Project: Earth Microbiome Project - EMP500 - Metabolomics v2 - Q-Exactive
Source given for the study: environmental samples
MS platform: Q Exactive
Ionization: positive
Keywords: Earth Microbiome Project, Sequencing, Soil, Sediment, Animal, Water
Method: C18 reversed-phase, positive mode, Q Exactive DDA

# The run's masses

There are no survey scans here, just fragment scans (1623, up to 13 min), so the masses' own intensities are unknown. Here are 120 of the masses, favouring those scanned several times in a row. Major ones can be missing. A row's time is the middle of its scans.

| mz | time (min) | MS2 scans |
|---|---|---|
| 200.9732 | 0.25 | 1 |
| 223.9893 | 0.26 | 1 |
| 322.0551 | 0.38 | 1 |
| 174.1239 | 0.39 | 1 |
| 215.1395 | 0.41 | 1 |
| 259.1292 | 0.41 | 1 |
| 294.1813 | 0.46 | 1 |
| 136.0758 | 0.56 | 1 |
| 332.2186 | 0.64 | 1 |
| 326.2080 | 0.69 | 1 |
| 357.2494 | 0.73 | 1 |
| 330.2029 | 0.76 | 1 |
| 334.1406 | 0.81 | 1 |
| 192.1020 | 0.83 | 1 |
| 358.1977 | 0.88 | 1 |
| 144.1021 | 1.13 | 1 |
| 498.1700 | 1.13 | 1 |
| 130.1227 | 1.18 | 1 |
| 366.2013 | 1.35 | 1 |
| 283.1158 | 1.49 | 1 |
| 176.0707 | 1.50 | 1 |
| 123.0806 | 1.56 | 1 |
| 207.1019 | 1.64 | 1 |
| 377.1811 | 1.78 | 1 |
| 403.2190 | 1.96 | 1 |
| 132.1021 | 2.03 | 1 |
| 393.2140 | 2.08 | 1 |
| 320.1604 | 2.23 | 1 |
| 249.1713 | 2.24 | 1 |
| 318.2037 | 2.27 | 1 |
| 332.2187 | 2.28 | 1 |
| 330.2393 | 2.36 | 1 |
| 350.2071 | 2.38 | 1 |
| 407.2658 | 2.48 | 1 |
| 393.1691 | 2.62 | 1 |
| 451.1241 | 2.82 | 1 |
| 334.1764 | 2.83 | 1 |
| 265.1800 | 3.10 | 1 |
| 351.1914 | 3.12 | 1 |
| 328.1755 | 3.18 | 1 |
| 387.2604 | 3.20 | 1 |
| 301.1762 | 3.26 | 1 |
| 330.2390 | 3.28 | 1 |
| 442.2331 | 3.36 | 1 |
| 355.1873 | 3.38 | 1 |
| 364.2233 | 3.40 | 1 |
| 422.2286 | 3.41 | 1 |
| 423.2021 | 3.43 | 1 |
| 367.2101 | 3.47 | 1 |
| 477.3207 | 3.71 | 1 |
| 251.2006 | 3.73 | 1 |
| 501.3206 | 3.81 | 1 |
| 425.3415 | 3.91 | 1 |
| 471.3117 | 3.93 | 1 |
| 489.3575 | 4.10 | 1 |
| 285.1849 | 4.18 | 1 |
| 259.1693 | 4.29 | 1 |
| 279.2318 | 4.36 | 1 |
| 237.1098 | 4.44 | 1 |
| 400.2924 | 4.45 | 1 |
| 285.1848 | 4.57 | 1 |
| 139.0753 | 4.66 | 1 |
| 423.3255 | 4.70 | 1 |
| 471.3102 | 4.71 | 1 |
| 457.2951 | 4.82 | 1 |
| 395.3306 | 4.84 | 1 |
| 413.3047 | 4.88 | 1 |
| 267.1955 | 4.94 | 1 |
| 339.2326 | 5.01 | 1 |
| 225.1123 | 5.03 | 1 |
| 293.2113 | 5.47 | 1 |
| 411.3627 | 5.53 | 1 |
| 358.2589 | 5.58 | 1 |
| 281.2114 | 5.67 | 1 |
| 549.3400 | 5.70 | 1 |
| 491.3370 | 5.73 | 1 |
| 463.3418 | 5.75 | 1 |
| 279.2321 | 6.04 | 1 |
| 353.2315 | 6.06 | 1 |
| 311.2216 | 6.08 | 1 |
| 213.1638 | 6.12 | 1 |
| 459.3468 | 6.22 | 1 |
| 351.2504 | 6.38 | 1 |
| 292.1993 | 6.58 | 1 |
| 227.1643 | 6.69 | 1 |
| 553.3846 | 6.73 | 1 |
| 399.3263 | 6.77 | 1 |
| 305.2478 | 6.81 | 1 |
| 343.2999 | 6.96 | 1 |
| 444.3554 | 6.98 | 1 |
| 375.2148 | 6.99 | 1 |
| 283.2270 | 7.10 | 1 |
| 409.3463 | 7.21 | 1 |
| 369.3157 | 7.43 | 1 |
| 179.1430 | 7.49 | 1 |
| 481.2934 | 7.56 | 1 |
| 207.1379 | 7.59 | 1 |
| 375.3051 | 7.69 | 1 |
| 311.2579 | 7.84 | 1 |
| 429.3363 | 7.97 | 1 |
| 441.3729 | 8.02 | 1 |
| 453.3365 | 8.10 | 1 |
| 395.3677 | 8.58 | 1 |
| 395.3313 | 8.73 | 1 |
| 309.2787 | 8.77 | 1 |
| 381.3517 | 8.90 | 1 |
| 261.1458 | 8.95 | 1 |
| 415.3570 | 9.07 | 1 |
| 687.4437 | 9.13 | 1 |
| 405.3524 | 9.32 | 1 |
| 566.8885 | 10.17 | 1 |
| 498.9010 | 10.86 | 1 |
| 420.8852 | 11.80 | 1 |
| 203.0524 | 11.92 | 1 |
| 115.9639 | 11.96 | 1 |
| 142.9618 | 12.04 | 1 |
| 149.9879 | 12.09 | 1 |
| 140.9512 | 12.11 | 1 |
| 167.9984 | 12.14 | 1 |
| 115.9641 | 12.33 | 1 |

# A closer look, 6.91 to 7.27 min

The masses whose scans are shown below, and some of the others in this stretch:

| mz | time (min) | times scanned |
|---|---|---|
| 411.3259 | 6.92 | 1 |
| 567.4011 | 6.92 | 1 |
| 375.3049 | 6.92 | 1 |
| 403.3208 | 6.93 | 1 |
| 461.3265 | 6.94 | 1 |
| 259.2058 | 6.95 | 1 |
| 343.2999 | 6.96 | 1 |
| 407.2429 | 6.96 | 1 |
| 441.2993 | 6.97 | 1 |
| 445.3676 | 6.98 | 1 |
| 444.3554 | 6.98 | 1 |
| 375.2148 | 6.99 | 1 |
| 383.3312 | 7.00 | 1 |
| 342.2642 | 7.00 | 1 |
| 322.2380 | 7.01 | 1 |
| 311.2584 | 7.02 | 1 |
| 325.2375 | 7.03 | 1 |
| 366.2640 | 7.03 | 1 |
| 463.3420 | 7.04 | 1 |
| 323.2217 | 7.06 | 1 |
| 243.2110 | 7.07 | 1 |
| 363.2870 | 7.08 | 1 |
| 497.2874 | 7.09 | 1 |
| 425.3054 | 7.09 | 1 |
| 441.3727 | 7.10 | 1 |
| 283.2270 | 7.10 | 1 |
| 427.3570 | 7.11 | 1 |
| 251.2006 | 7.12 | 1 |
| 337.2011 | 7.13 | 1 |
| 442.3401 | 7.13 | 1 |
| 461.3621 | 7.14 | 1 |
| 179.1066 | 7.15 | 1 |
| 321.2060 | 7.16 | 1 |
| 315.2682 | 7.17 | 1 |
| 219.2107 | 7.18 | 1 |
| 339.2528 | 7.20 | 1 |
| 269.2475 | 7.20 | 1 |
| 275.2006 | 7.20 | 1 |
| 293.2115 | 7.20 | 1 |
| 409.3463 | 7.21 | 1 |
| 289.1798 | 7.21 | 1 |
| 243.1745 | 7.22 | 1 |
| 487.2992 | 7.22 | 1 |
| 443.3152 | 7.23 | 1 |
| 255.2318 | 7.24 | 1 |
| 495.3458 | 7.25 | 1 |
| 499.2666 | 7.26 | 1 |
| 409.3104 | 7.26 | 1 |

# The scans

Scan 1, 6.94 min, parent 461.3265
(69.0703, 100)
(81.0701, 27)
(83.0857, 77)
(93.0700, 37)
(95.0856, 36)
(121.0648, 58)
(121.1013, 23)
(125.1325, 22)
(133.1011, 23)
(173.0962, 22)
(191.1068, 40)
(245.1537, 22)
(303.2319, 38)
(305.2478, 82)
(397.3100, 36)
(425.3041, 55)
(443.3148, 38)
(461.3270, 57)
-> Ion formula C28H45O5+; adduct and structure open. (p = 0.98).
Assigned peaks: 69.0703 C5H9+ | 81.0701 C6H9+ | 83.0857 C6H11+ | 93.0700 C7H9+ | 95.0856 C7H11+ | 121.0648 C8H9O+ | 125.1325 C9H17+ | 173.0962 C12H13O+ | 191.1068 C12H15O2+ | 245.1537 C16H21O2+ | 303.2319 C20H31O2+ loss of C8H14O3 | 305.2478 C20H33O2+ loss of C8H12O3 | 397.3100 C27H41O2+ loss of CH2O2 + H2O | 425.3041 C28H41O3+ loss of 2 H2O | 443.3148 C28H43O4+ loss of H2O | 461.3270 C28H45O5+ precursor

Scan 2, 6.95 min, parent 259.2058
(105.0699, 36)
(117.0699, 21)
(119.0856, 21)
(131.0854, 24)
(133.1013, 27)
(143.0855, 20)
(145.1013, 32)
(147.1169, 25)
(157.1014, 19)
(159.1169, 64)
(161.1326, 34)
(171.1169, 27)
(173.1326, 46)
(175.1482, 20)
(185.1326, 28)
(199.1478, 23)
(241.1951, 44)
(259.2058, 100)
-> Ion formula C18H27O+; adduct and structure open. (p = 1.00). Class: Fatty Acyls.
Assigned peaks: 105.0699 C8H9+ loss of C10H18O | 117.0699 C9H9+ loss of C9H18O | 119.0856 C9H11+ loss of C9H16O | 143.0855 C11H11+ loss of C7H16O | 157.1014 C12H13+ loss of C6H14O | 161.1326 C12H17+ loss of C6H10O | 171.1169 C13H15+ loss of C5H12O | 173.1326 C13H17+ loss of C5H10O | 175.1482 C13H19+ loss of C5H8O | 185.1326 C14H17+ loss of C4H10O | 199.1478 C15H19+ loss of C3H8O | 241.1951 C18H25+ loss of H2O | 259.2058 C18H27O+ precursor

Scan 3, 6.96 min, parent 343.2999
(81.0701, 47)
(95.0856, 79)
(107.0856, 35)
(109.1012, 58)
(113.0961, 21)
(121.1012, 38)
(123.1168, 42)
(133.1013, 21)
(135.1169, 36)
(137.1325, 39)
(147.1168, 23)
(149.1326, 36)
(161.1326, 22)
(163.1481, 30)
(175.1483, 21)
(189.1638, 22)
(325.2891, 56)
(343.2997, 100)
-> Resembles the [M+H-H2O]+ spectrum of 24(S)-hydroxycholesterol (CC(C)C(O)CCC(C)C1CCC2C3CC=C4CC(O)CCC4(C)C3CCC12C, m/z 385.3465); the precursor differs by -C3H6. That gives C24H39O+.
Assigned peaks: 81.0701 C6H9+ | 95.0856 C7H11+ | 107.0856 C8H11+ | 109.1012 C8H13+ | 123.1168 C9H15+ | 137.1325 C10H17+ | 149.1326 C11H17+ loss of C13H22O | 161.1326 C12H17+ loss of C12H22O | 163.1481 C12H19+ loss of C12H20O | 175.1483 C13H19+ loss of C11H20O | 189.1638 C14H21+ loss of C10H18O | 325.2891 C24H37+ loss of H2O | 343.2997 C24H39O+ precursor

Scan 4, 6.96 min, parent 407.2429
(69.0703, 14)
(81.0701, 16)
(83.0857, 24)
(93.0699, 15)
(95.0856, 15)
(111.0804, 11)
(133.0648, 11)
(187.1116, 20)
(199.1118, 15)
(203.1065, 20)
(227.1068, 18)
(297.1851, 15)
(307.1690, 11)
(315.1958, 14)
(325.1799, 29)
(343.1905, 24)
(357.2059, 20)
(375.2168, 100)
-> C23H35O6+; most likely C23H34O6 as [M+H]+. No structure assigned. (p = 0.77).
Assigned peaks: 69.0703 C5H9+ | 81.0701 C6H9+ | 83.0857 C6H11+ | 93.0699 C7H9+ | 95.0856 C7H11+ | 111.0804 C7H11O+ | 133.0648 C9H9O+ | 187.1116 C13H15O+ | 199.1118 C14H15O+ | 203.1065 C13H15O2+ | 297.1851 C20H25O2+ | 307.1690 C21H23O2+ | 315.1958 C20H27O3+ loss of C3H8O3 | 325.1799 C21H25O3+ | 343.1905 C21H27O4+ | 357.2059 C22H29O4+ | 375.2168 C22H31O5+ loss of CH4O

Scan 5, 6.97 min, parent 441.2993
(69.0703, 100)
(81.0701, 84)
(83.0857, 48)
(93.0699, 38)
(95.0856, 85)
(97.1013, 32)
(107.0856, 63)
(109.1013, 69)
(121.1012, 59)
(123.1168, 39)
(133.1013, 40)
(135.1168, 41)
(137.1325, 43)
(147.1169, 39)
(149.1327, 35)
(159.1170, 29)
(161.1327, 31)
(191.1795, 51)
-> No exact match. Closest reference: 3-O-acetyl-11-hydroxy-beta-boswellic acid, CC(=O)OC1CCC2(C)C(CCC3(C)C2C(O)C=C2C4C(C)C(C)CCC4(C)CCC23C)C1(C)C(=O)O ([M+H-H2O]+ 497.3625), shifted by -56.0626 (-C4H8). Ion formula C28H41O4+. The link is tentative.
Assigned peaks: 69.0703 C5H9+ | 81.0701 C6H9+ | 93.0699 C7H9+ | 95.0856 C7H11+ | 107.0856 C8H11+ | 109.1013 C8H13+ | 123.1168 C9H15+ | 137.1325 C10H17+ | 149.1327 C11H17+ | 161.1327 C12H17+ | 191.1795 C14H23+

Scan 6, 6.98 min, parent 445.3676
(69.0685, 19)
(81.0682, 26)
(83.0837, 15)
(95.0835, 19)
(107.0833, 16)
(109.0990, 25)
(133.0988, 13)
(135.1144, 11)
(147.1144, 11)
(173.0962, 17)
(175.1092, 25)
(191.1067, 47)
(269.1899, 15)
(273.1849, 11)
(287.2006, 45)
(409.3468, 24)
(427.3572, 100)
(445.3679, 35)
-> Best ion formula, uncertain: C29H49O3+. This ion alone may not settle the call. (p = 0.84).
Assigned peaks: 173.0962 C12H13O+ | 191.1067 C12H15O2+ | 273.1849 C18H25O2+ loss of C11H24O | 287.2006 C19H27O2+ loss of C10H22O | 409.3468 C29H45O+ loss of 2 H2O | 427.3572 C29H47O2+ loss of H2O | 445.3679 C29H49O3+ precursor

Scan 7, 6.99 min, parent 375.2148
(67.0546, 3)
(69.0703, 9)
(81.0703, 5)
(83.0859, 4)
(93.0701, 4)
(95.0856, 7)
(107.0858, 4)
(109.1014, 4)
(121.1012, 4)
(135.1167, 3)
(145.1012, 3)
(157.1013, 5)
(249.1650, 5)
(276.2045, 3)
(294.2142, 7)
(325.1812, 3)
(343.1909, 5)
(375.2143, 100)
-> Best ion formula, uncertain: C20H32NaO5+. (p = 0.73).
Assigned peaks: 67.0546 C5H7+ | 69.0703 C5H9+ | 81.0703 C6H9+ | 83.0859 C6H11+ | 93.0701 C7H9+ | 95.0856 C7H11+ | 107.0858 C8H11+ | 109.1014 C8H13+ | 157.1013 C12H13+ | 375.2143 C20H32NaO5+ precursor

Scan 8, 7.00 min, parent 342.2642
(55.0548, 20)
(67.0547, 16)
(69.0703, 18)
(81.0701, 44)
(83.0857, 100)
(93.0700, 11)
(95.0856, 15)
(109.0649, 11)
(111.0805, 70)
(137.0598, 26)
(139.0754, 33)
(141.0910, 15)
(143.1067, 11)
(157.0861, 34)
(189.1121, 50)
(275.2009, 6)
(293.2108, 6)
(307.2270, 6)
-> Ion formula C19H36NO4+; adduct and structure open. (p = 1.00).
Assigned peaks: 55.0548 C4H7+ | 67.0547 C5H7+ | 69.0703 C5H9+ | 81.0701 C6H9+ | 83.0857 C6H11+ | 93.0700 C7H9+ | 95.0856 C7H11+ | 109.0649 C7H9O+ | 111.0805 C7H11O+ | 137.0598 C8H9O2+ | 139.0754 C8H11O2+ | 141.0910 C8H13O2+ | 143.1067 C8H15O2+ loss of C11H21NO2 | 157.0861 C8H13O3+ loss of C11H23NO | 189.1121 C9H17O4+ loss of C10H19N | 275.2009 C18H27O2+ | 293.2108 C18H29O3+ | 307.2270 C19H31O3+ loss of H2O + NH3

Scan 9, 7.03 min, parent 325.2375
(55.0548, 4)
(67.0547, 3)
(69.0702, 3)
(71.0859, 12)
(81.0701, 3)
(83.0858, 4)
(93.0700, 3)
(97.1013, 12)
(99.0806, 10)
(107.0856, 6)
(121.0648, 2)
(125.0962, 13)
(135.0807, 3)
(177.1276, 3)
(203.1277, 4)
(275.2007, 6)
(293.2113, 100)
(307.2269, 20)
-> Tentatively the lipid FA 18:3;O2 methyl ester (C19H32O4, [M+H]+). (p = 0.67).
Assigned peaks: 55.0548 C4H7+ | 71.0859 C5H11+ | 83.0858 C6H11+ | 97.1013 C7H13+ | 99.0806 C6H11O+ | 107.0856 C8H11+ | 125.0962 C8H13O+ | 203.1277 C10H19O4+ loss of C9H14 | 275.2007 C18H27O2+ | 293.2113 C18H29O3+ loss of CH4O | 307.2269 C19H31O3+ loss of H2O

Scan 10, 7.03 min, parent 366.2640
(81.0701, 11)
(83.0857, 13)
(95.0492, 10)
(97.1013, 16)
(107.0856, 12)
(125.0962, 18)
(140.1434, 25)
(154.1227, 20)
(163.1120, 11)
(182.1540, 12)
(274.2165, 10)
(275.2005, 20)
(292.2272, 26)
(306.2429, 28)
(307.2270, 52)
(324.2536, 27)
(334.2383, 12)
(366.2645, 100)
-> Ion formula C21H36NO4+; adduct and structure open. (p = 0.99).
Assigned peaks: 81.0701 C6H9+ | 83.0857 C6H11+ | 95.0492 C6H7O+ | 97.1013 C7H13+ | 107.0856 C8H11+ | 125.0962 C8H13O+ | 140.1434 C9H18N+ | 154.1227 C9H16NO+ | 163.1120 C11H15O+ | 182.1540 C11H20NO+ loss of C10H16O3 | 274.2165 C18H28NO+ loss of C3H8O3 | 275.2005 C18H27O2+ loss of C3H9NO2 | 292.2272 C18H30NO2+ loss of C3H6O2 | 306.2429 C19H32NO2+ loss of C2H4O2 | 307.2270 C19H31O3+ loss of C2H5NO | 324.2536 C19H34NO3+ loss of C2H2O | 334.2383 C20H32NO3+ loss of CH4O | 366.2645 C21H36NO4+ precursor

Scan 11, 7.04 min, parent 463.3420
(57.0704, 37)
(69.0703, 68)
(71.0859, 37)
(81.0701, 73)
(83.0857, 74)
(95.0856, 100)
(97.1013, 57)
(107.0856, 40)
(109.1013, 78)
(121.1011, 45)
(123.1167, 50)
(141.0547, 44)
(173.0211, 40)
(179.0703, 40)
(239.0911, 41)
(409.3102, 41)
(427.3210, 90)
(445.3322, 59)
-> Ion formula C28H47O5+; adduct and structure open. (p = 0.99).
Assigned peaks: 57.0704 C4H9+ | 69.0703 C5H9+ | 71.0859 C5H11+ | 81.0701 C6H9+ | 83.0857 C6H11+ | 95.0856 C7H11+ | 97.1013 C7H13+ | 107.0856 C8H11+ | 109.1013 C8H13+ | 123.1167 C9H15+ | 141.0547 C7H9O3+ | 179.0703 C10H11O3+ | 239.0911 C12H15O5+ | 409.3102 C28H41O2+ loss of 3 H2O | 427.3210 C28H43O3+ loss of 2 H2O | 445.3322 C28H45O4+ loss of H2O

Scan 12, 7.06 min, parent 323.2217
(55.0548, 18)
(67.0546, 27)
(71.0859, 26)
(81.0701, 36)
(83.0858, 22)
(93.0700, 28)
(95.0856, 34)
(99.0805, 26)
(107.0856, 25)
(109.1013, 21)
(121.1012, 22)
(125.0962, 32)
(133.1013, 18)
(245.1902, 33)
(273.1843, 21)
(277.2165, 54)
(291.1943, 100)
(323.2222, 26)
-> Ion formula C19H31O4+; adduct and structure open. (p = 1.00).
Assigned peaks: 55.0548 C4H7+ | 67.0546 C5H7+ | 71.0859 C5H11+ | 81.0701 C6H9+ | 83.0858 C6H11+ | 93.0700 C7H9+ | 95.0856 C7H11+ | 99.0805 C6H11O+ | 107.0856 C8H11+ | 109.1013 C8H13+ | 125.0962 C8H13O+ loss of C11H18O3 | 245.1902 C17H25O+ loss of C2H6O3 | 273.1843 C18H25O2+ | 277.2165 C18H29O2+ loss of CH2O2 | 323.2222 C19H31O4+ precursor

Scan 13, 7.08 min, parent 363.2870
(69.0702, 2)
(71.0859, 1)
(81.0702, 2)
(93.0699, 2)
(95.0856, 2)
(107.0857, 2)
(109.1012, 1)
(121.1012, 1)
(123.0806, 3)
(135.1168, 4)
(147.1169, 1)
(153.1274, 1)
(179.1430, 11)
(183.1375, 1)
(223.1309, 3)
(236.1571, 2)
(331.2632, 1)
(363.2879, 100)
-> Best ion formula, uncertain: C21H40NaO3+. This ion alone may not settle the call. (p = 0.78).
Assigned peaks: 69.0702 C5H9+ | 71.0859 C5H11+ | 81.0702 C6H9+ | 93.0699 C7H9+ | 95.0856 C7H11+ | 107.0857 C8H11+ | 109.1012 C8H13+ | 123.0806 C8H11O+ | 153.1274 C10H17O+ | 179.1430 C12H19O+ | 183.1375 C11H19O2+ loss of C10H21NaO | 223.1309 C11H20NaO3+ loss of C10H20 | 363.2879 C21H40NaO3+ precursor

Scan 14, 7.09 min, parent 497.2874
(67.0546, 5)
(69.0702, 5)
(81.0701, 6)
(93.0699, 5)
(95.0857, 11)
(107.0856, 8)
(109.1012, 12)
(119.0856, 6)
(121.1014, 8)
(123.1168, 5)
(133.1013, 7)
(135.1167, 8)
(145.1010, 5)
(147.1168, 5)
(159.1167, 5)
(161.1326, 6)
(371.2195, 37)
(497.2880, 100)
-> Best ion formula, uncertain: C28H42NaO6+. This ion alone may not settle the call. (p = 0.88).
Assigned peaks: 67.0546 C5H7+ | 69.0702 C5H9+ | 81.0701 C6H9+ | 93.0699 C7H9+ | 95.0857 C7H11+ | 107.0856 C8H11+ | 109.1012 C8H13+ | 119.0856 C9H11+ | 123.1168 C9H15+ | 161.1326 C12H17+ | 371.2195 C21H32NaO4+ loss of C7H10O2 | 497.2880 C28H42NaO6+ precursor

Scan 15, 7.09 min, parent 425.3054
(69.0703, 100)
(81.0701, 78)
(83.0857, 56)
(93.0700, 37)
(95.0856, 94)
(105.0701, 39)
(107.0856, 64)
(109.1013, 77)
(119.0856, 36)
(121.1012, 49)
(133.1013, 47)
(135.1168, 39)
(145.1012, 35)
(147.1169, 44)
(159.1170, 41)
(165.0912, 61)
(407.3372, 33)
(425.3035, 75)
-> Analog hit: enoxolone | CC1(C(=O)O)CCC2(C)CCC3(C)C(=CC(=O)C4C5(C)CCC(O)C(C)(C)C5CCC43C)C2C1 | [M+H-H2O]+ | delta -28.0313 | -C2H4. Ion formula C28H41O3+. The link is tentative.
Assigned peaks: 69.0703 C5H9+ | 81.0701 C6H9+ | 83.0857 C6H11+ | 93.0700 C7H9+ | 95.0856 C7H11+ | 105.0701 C8H9+ | 107.0856 C8H11+ | 109.1013 C8H13+ | 119.0856 C9H11+ | 425.3035 C28H41O3+ precursor

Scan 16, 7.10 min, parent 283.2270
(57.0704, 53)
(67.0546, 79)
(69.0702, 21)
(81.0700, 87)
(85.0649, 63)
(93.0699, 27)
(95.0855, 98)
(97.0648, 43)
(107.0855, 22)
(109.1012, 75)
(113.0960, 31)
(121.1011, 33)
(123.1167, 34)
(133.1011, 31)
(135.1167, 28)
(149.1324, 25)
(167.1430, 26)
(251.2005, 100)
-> Ion formula C17H31O3+; adduct and structure open. (p = 0.99).
Assigned peaks: 57.0704 C4H9+ | 67.0546 C5H7+ | 69.0702 C5H9+ | 81.0700 C6H9+ | 85.0649 C5H9O+ loss of C12H22O2 | 93.0699 C7H9+ loss of C10H22O3 | 95.0855 C7H11+ loss of C10H20O3 | 97.0648 C6H9O+ loss of C11H22O2 | 107.0855 C8H11+ loss of C9H20O3 | 109.1012 C8H13+ loss of C9H18O3 | 113.0960 C7H13O+ loss of C10H18O2 | 123.1167 C9H15+ loss of C8H16O3 | 149.1324 C11H17+ loss of C6H14O3 | 167.1430 C11H19O+ loss of C6H12O2 | 251.2005 C16H27O2+ loss of CH4O

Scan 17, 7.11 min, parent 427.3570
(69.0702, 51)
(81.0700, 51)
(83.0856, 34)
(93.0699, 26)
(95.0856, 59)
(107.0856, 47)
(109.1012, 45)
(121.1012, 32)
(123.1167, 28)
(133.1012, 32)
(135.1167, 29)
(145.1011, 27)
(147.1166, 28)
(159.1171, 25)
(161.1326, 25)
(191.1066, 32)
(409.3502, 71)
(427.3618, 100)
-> Fragments with one fitting formula: 161.1326 C12H17+, 123.1167 C9H15+, 109.1012 C8H13+, 107.0856 C8H11+, 95.0856 C7H11+, 93.0699 C7H9+, 83.0856 C6H11+, 81.0700 C6H9+, 69.0702 C5H9+.

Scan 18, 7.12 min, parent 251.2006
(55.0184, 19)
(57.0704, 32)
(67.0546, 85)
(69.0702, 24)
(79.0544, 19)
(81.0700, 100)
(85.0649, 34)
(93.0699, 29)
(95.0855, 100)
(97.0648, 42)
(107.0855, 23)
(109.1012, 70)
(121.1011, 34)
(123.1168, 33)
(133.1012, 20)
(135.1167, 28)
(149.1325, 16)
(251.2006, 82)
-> Ion formula C16H27O2+; adduct and structure open. (p = 1.00). Class: Fatty Acyls.
Assigned peaks: 55.0184 C3H3O+ loss of C13H24O | 57.0704 C4H9+ loss of C12H18O2 | 67.0546 C5H7+ loss of C11H20O2 | 69.0702 C5H9+ loss of C11H18O2 | 79.0544 C6H7+ loss of C10H20O2 | 81.0700 C6H9+ loss of C10H18O2 | 85.0649 C5H9O+ loss of C11H18O | 93.0699 C7H9+ loss of C9H18O2 | 95.0855 C7H11+ loss of C9H16O2 | 97.0648 C6H9O+ loss of C10H18O | 107.0855 C8H11+ loss of C8H16O2 | 109.1012 C8H13+ loss of C8H14O2 | 123.1168 C9H15+ loss of C7H12O2 | 149.1325 C11H17+ loss of C5H10O2 | 251.2006 C16H27O2+ precursor

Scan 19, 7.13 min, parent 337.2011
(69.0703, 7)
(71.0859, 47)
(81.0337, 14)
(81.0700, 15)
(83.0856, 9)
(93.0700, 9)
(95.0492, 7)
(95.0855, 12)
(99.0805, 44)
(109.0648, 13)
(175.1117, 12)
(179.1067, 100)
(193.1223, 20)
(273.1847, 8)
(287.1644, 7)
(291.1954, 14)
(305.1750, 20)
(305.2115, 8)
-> Best ion formula, uncertain: C19H29O5+. (p = 0.70).
Assigned peaks: 69.0703 C5H9+ | 71.0859 C5H11+ | 81.0337 C5H5O+ | 81.0700 C6H9+ | 83.0856 C6H11+ | 93.0700 C7H9+ | 95.0492 C6H7O+ | 95.0855 C7H11+ | 99.0805 C6H11O+ | 109.0648 C7H9O+ | 175.1117 C12H15O+ loss of C7H14O4 | 179.1067 C11H15O2+ loss of C8H14O3 | 193.1223 C12H17O2+ loss of C7H12O3 | 273.1847 C18H25O2+ loss of CH2O2 + H2O | 287.1644 C18H23O3+ | 291.1954 C18H27O3+ loss of CH2O2 | 305.1750 C18H25O4+ loss of CH4O

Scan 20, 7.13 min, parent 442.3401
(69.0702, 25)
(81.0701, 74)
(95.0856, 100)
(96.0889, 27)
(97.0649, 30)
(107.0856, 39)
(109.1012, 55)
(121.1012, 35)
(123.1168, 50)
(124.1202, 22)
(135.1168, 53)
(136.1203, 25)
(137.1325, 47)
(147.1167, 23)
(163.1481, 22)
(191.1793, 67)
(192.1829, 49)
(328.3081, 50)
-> C29H45O3+; most likely C29H44O3 as [M+H]+. No structure assigned. (p = 0.76) Class: Prenol lipids. The selected precursor is its M+1 isotope peak.

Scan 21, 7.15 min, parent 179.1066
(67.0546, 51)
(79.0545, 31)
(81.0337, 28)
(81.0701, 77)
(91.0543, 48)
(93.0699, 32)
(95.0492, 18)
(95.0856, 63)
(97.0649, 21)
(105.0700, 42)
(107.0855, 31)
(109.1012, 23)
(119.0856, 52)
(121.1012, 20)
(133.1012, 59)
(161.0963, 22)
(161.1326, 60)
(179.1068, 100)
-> Ion formula C11H15O2+; adduct and structure open. (p = 1.00).
Assigned peaks: 67.0546 C5H7+ loss of C6H8O2 | 79.0545 C6H7+ loss of C5H8O2 | 81.0337 C5H5O+ loss of C6H10O | 81.0701 C6H9+ loss of C5H6O2 | 91.0543 C7H7+ loss of C4H8O2 | 93.0699 C7H9+ loss of C4H6O2 | 95.0492 C6H7O+ loss of C5H8O | 95.0856 C7H11+ loss of C4H4O2 | 97.0649 C6H9O+ loss of C5H6O | 105.0700 C8H9+ loss of C3H6O2 | 107.0855 C8H11+ loss of C3H4O2 | 109.1012 C8H13+ loss of C3H2O2 | 119.0856 C9H11+ loss of C2H4O2 | 161.0963 C11H13O+ loss of H2O | 179.1068 C11H15O2+ precursor

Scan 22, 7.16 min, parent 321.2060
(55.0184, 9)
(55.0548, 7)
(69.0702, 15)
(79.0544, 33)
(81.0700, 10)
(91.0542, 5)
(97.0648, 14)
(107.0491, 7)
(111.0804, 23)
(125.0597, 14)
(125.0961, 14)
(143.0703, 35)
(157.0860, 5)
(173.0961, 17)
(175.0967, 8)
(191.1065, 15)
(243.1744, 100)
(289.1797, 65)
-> C19H29O4+; most likely C19H28O4 as [M+H]+. No structure assigned. (p = 0.94).
Assigned peaks: 55.0184 C3H3O+ | 55.0548 C4H7+ | 69.0702 C5H9+ | 79.0544 C6H7+ | 81.0700 C6H9+ | 91.0542 C7H7+ | 97.0648 C6H9O+ | 107.0491 C7H7O+ | 111.0804 C7H11O+ | 125.0597 C7H9O2+ loss of C12H20O2 | 125.0961 C8H13O+ loss of C11H16O3 | 143.0703 C7H11O3+ loss of C12H18O | 157.0860 C8H13O3+ loss of C11H16O | 173.0961 C12H13O+ loss of C7H16O3 | 175.0967 C8H15O4+ loss of C11H14 | 191.1065 C12H15O2+ loss of C7H14O2 | 243.1744 C17H23O+ loss of C2H6O3 | 289.1797 C18H25O3+ loss of CH4O

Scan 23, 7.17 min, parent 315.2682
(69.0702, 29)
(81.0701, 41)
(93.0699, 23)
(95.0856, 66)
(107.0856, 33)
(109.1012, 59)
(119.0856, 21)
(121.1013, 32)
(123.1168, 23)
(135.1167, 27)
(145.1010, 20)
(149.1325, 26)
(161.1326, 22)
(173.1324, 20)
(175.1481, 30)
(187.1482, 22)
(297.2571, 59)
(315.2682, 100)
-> Ion formula C22H35O+; adduct and structure open. (p = 1.00). Class: Steroids and steroid derivatives.
Structure candidates, most likely first: Ganaxolone, CC(=O)C1CCC2C3CCC4CC(C)(O)CCC4(C)C3CCC12C as [M+H-H2O]+ 0.22 | CC(=O)C1CCC2C3CC=C4CC(C)CCC4(C)C3CCC12C as [M+H]+ 0.19 | CC(=O)C1CCC2C1(C)CCC1C3(C)CCC(O)CC3CCC12C as [M+H-H2O]+ 0.07 | CC=C1CCC2C3CCC4CC(C)(O)CCC4(C)C3CC(O)C12C as [M+H-H2O]+ 0.07 | CC(CO)C1CCC2C3CC=C4CC(O)CCC4(C)C3CCC12C as [M+H-H2O]+ 0.07 | something else 0.38
Assigned peaks: 69.0702 C5H9+ | 81.0701 C6H9+ | 93.0699 C7H9+ | 95.0856 C7H11+ | 107.0856 C8H11+ | 109.1012 C8H13+ | 119.0856 C9H11+ loss of C13H24O | 123.1168 C9H15+ loss of C13H20O | 149.1325 C11H17+ loss of C11H18O | 161.1326 C12H17+ loss of C10H18O | 173.1324 C13H17+ loss of C9H18O | 175.1481 C13H19+ loss of C9H16O | 187.1482 C14H19+ loss of C8H16O | 297.2571 C22H33+ loss of H2O | 315.2682 C22H35O+ precursor

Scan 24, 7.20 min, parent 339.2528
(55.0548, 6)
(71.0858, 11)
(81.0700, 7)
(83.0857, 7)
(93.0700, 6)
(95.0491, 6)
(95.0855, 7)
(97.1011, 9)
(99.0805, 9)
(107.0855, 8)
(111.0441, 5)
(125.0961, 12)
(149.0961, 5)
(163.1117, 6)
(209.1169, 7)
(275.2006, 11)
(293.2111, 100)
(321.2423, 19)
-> Ion formula C20H35O4+; adduct and structure open. (p = 1.00).
Assigned peaks: 55.0548 C4H7+ | 71.0858 C5H11+ | 81.0700 C6H9+ | 83.0857 C6H11+ | 93.0700 C7H9+ | 95.0491 C6H7O+ | 95.0855 C7H11+ | 97.1011 C7H13+ | 99.0805 C6H11O+ | 107.0855 C8H11+ | 111.0441 C6H7O2+ | 125.0961 C8H13O+ | 149.0961 C10H13O+ loss of C10H22O3 | 163.1117 C11H15O+ loss of C9H20O3 | 209.1169 C12H17O3+ loss of C8H18O | 275.2006 C18H27O2+ | 293.2111 C18H29O3+ loss of C2H6O | 321.2423 C20H33O3+ loss of H2O

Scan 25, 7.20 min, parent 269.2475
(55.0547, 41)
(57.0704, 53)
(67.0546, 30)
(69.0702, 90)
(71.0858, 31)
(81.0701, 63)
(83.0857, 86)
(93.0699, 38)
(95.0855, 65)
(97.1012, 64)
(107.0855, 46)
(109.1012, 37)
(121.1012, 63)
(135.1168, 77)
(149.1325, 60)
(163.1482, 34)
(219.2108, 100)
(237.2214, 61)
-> Ion formula C17H33O2+; adduct and structure open. (p = 1.00). Class: Fatty Acyls.
Structure candidates for C17H34O3 [M+H-H2O]+, most likely first: methyl 7-hydroxyhexadecanoate, CCCCCCCCCC(O)CCCCCC(=O)OC 0.07 | methyl 10-hydroxyhexadecanoate, CCCCCCC(O)CCCCCCCCC(=O)OC 0.07 | methyl 8-hydroxyhexadecanoate, CCCCCCCCC(O)CCCCCCC(=O)OC 0.06 | methyl 6-hydroxyhexadecanoate, CCCCCCCCCCC(O)CCCCC(=O)OC 0.05 | methyl 9-hydroxyhexadecanoate, CCCCCCCC(O)CCCCCCCC(=O)OC 0.03 | something else 0.72
Assigned peaks: 55.0547 C4H7+ | 57.0704 C4H9+ | 67.0546 C5H7+ | 69.0702 C5H9+ | 71.0858 C5H11+ loss of C12H22O2 | 81.0701 C6H9+ loss of C11H24O2 | 83.0857 C6H11+ loss of C11H22O2 | 93.0699 C7H9+ | 95.0855 C7H11+ loss of C10H22O2 | 97.1012 C7H13+ loss of C10H20O2 | 107.0855 C8H11+ | 109.1012 C8H13+ loss of C9H20O2 | 219.2108 C16H27+ | 237.2214 C16H29O+ loss of CH4O

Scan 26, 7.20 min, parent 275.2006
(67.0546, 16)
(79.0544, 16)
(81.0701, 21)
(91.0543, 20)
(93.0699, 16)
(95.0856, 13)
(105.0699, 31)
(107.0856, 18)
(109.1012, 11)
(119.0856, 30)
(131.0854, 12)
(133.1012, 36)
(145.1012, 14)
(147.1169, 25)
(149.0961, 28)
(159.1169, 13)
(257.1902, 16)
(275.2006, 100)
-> Ion formula C18H27O2+; adduct and structure open. (p = 1.00). Class: Fatty Acyls.
Assigned peaks: 67.0546 C5H7+ | 79.0544 C6H7+ loss of C12H20O2 | 81.0701 C6H9+ loss of C12H18O2 | 91.0543 C7H7+ loss of C11H20O2 | 93.0699 C7H9+ loss of C11H18O2 | 95.0856 C7H11+ loss of C11H16O2 | 105.0699 C8H9+ loss of C10H18O2 | 107.0856 C8H11+ loss of C10H16O2 | 109.1012 C8H13+ loss of C10H14O2 | 119.0856 C9H11+ loss of C9H16O2 | 149.0961 C10H13O+ loss of C8H14O | 257.1902 C18H25O+ loss of H2O | 275.2006 C18H27O2+ precursor

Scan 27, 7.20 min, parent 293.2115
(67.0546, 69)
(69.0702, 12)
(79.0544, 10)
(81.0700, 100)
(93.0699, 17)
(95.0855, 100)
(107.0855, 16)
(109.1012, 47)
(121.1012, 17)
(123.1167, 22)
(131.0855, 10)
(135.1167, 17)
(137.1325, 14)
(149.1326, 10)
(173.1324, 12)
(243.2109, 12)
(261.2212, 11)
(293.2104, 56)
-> Ion formula C18H29O3+; adduct and structure open. (p = 1.00). Class: Fatty Acyls.
Assigned peaks: 67.0546 C5H7+ | 69.0702 C5H9+ | 79.0544 C6H7+ | 81.0700 C6H9+ | 93.0699 C7H9+ | 95.0855 C7H11+ loss of C11H18O3 | 107.0855 C8H11+ loss of C10H18O3 | 109.1012 C8H13+ loss of C10H16O3 | 123.1167 C9H15+ loss of C9H14O3 | 137.1325 C10H17+ loss of C8H12O3 | 149.1326 C11H17+ loss of C7H12O3 | 173.1324 C13H17+ loss of C5H12O3 | 293.2104 C18H29O3+ precursor

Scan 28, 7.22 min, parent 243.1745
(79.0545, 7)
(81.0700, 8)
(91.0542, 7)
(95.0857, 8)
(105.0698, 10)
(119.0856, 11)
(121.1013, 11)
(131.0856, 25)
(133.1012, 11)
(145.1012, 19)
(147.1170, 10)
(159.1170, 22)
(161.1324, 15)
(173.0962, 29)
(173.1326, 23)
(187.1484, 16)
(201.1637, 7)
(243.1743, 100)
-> Ion formula C17H23O+; adduct and structure open. (p = 1.00).
Assigned peaks: 79.0545 C6H7+ loss of C11H16O | 81.0700 C6H9+ loss of C11H14O | 91.0542 C7H7+ loss of C10H16O | 95.0857 C7H11+ loss of C10H12O | 105.0698 C8H9+ loss of C9H14O | 119.0856 C9H11+ loss of C8H12O | 161.1324 C12H17+ loss of C5H6O | 173.0962 C12H13O+ loss of C5H10 | 173.1326 C13H17+ loss of C4H6O | 187.1484 C14H19+ loss of C3H4O | 201.1637 C15H21+ loss of C2H2O | 243.1743 C17H23O+ precursor

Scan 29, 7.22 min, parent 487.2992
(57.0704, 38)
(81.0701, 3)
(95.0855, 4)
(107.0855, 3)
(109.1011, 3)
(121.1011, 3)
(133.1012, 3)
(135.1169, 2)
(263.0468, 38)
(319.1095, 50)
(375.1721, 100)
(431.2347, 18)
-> Best ion formula, uncertain: C29H44O4P+. (p = 0.66).
Assigned peaks: 57.0704 C4H9+ | 263.0468 C13H12O4P+ | 319.1095 C17H20O4P+ loss of C12H24 | 375.1721 C21H28O4P+ loss of C8H16 | 431.2347 C25H36O4P+ loss of C4H8

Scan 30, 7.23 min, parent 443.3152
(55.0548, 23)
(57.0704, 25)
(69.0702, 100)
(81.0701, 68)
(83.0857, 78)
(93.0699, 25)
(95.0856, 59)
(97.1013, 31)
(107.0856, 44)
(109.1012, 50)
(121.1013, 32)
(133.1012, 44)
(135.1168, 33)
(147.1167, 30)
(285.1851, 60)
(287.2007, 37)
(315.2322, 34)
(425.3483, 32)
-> Ion formula C28H43O4+; adduct and structure open. (p = 1.00).
Assigned peaks: 55.0548 C4H7+ | 57.0704 C4H9+ | 69.0702 C5H9+ | 81.0701 C6H9+ | 83.0857 C6H11+ | 93.0699 C7H9+ | 95.0856 C7H11+ | 97.1013 C7H13+ | 107.0856 C8H11+ | 109.1012 C8H13+ | 285.1851 C19H25O2+ loss of C9H18O2 | 287.2007 C19H27O2+ loss of C9H16O2 | 315.2322 C21H31O2+ loss of C7H12O2

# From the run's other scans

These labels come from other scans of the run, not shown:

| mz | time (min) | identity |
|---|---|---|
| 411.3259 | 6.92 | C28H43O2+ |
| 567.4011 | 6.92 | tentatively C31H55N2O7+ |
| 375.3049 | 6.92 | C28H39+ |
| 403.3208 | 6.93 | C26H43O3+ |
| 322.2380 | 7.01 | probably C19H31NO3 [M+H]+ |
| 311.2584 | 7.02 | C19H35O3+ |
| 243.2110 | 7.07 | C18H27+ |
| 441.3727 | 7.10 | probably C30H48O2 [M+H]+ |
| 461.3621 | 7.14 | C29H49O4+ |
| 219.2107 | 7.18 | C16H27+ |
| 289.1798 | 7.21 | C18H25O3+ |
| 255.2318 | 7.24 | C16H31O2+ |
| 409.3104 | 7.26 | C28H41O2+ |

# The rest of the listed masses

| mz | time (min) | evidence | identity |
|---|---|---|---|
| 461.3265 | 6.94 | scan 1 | C28H45O5+ |
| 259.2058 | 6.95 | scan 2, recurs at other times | C18H27O+ (perhaps background, or a peak's tail) |
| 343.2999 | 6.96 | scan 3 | C24H39O+ |
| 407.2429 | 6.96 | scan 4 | probably C23H34O6 [M+H]+ |
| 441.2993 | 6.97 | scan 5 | C28H41O4+ |
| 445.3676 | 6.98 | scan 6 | tentatively C29H49O3+ |
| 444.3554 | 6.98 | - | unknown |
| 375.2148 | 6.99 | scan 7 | tentatively C20H32NaO5+ |
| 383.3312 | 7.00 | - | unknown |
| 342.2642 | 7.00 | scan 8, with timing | probably [M+NH4]+ of the molecule that gives 325.2375 (tentatively FA 18:3;O2 methyl ester) |
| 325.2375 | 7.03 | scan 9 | tentatively FA 18:3;O2 methyl ester, C19H32O4 [M+H]+ |
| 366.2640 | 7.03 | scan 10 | C21H36NO4+ |
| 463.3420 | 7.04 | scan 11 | C28H47O5+ |
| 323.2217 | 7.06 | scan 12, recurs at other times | C19H31O4+ (perhaps background, or a peak's tail) |
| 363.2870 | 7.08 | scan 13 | tentatively C21H40NaO3+ |
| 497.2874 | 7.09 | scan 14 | tentatively C28H42NaO6+ |
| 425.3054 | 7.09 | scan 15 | C28H41O3+ |
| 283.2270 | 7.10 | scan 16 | C17H31O3+ |
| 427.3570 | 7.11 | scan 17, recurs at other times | unknown (perhaps background, or a peak's tail) |
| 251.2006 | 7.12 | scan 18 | C16H27O2+ |
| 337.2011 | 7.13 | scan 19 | tentatively C19H29O5+ |
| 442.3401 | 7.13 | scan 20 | perhaps an isotope peak of C29H45O3+ |
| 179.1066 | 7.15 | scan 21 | C11H15O2+ |
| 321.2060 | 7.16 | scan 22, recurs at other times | probably C19H28O4 [M+H]+ (perhaps background, or a peak's tail) |
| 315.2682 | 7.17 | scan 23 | C22H35O+ |
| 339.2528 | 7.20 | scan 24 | C20H35O4+ |
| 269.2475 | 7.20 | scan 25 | C17H33O2+ |
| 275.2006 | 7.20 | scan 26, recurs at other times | C18H27O2+ (perhaps background, or a peak's tail) |
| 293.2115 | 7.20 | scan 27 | C18H29O3+ |
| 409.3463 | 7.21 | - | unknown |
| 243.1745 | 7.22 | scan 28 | C17H23O+ |
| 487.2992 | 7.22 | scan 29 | tentatively C29H44O4P+ |
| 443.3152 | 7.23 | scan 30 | C28H43O4+ |
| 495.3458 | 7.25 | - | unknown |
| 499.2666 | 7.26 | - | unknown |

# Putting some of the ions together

- At 7.03 min, 2 masses probably come from one molecule, tentatively FA 18:3;O2 methyl ester (C19H32O4): 325.2375 [M+H]+ and 342.2642 [M+NH4]+.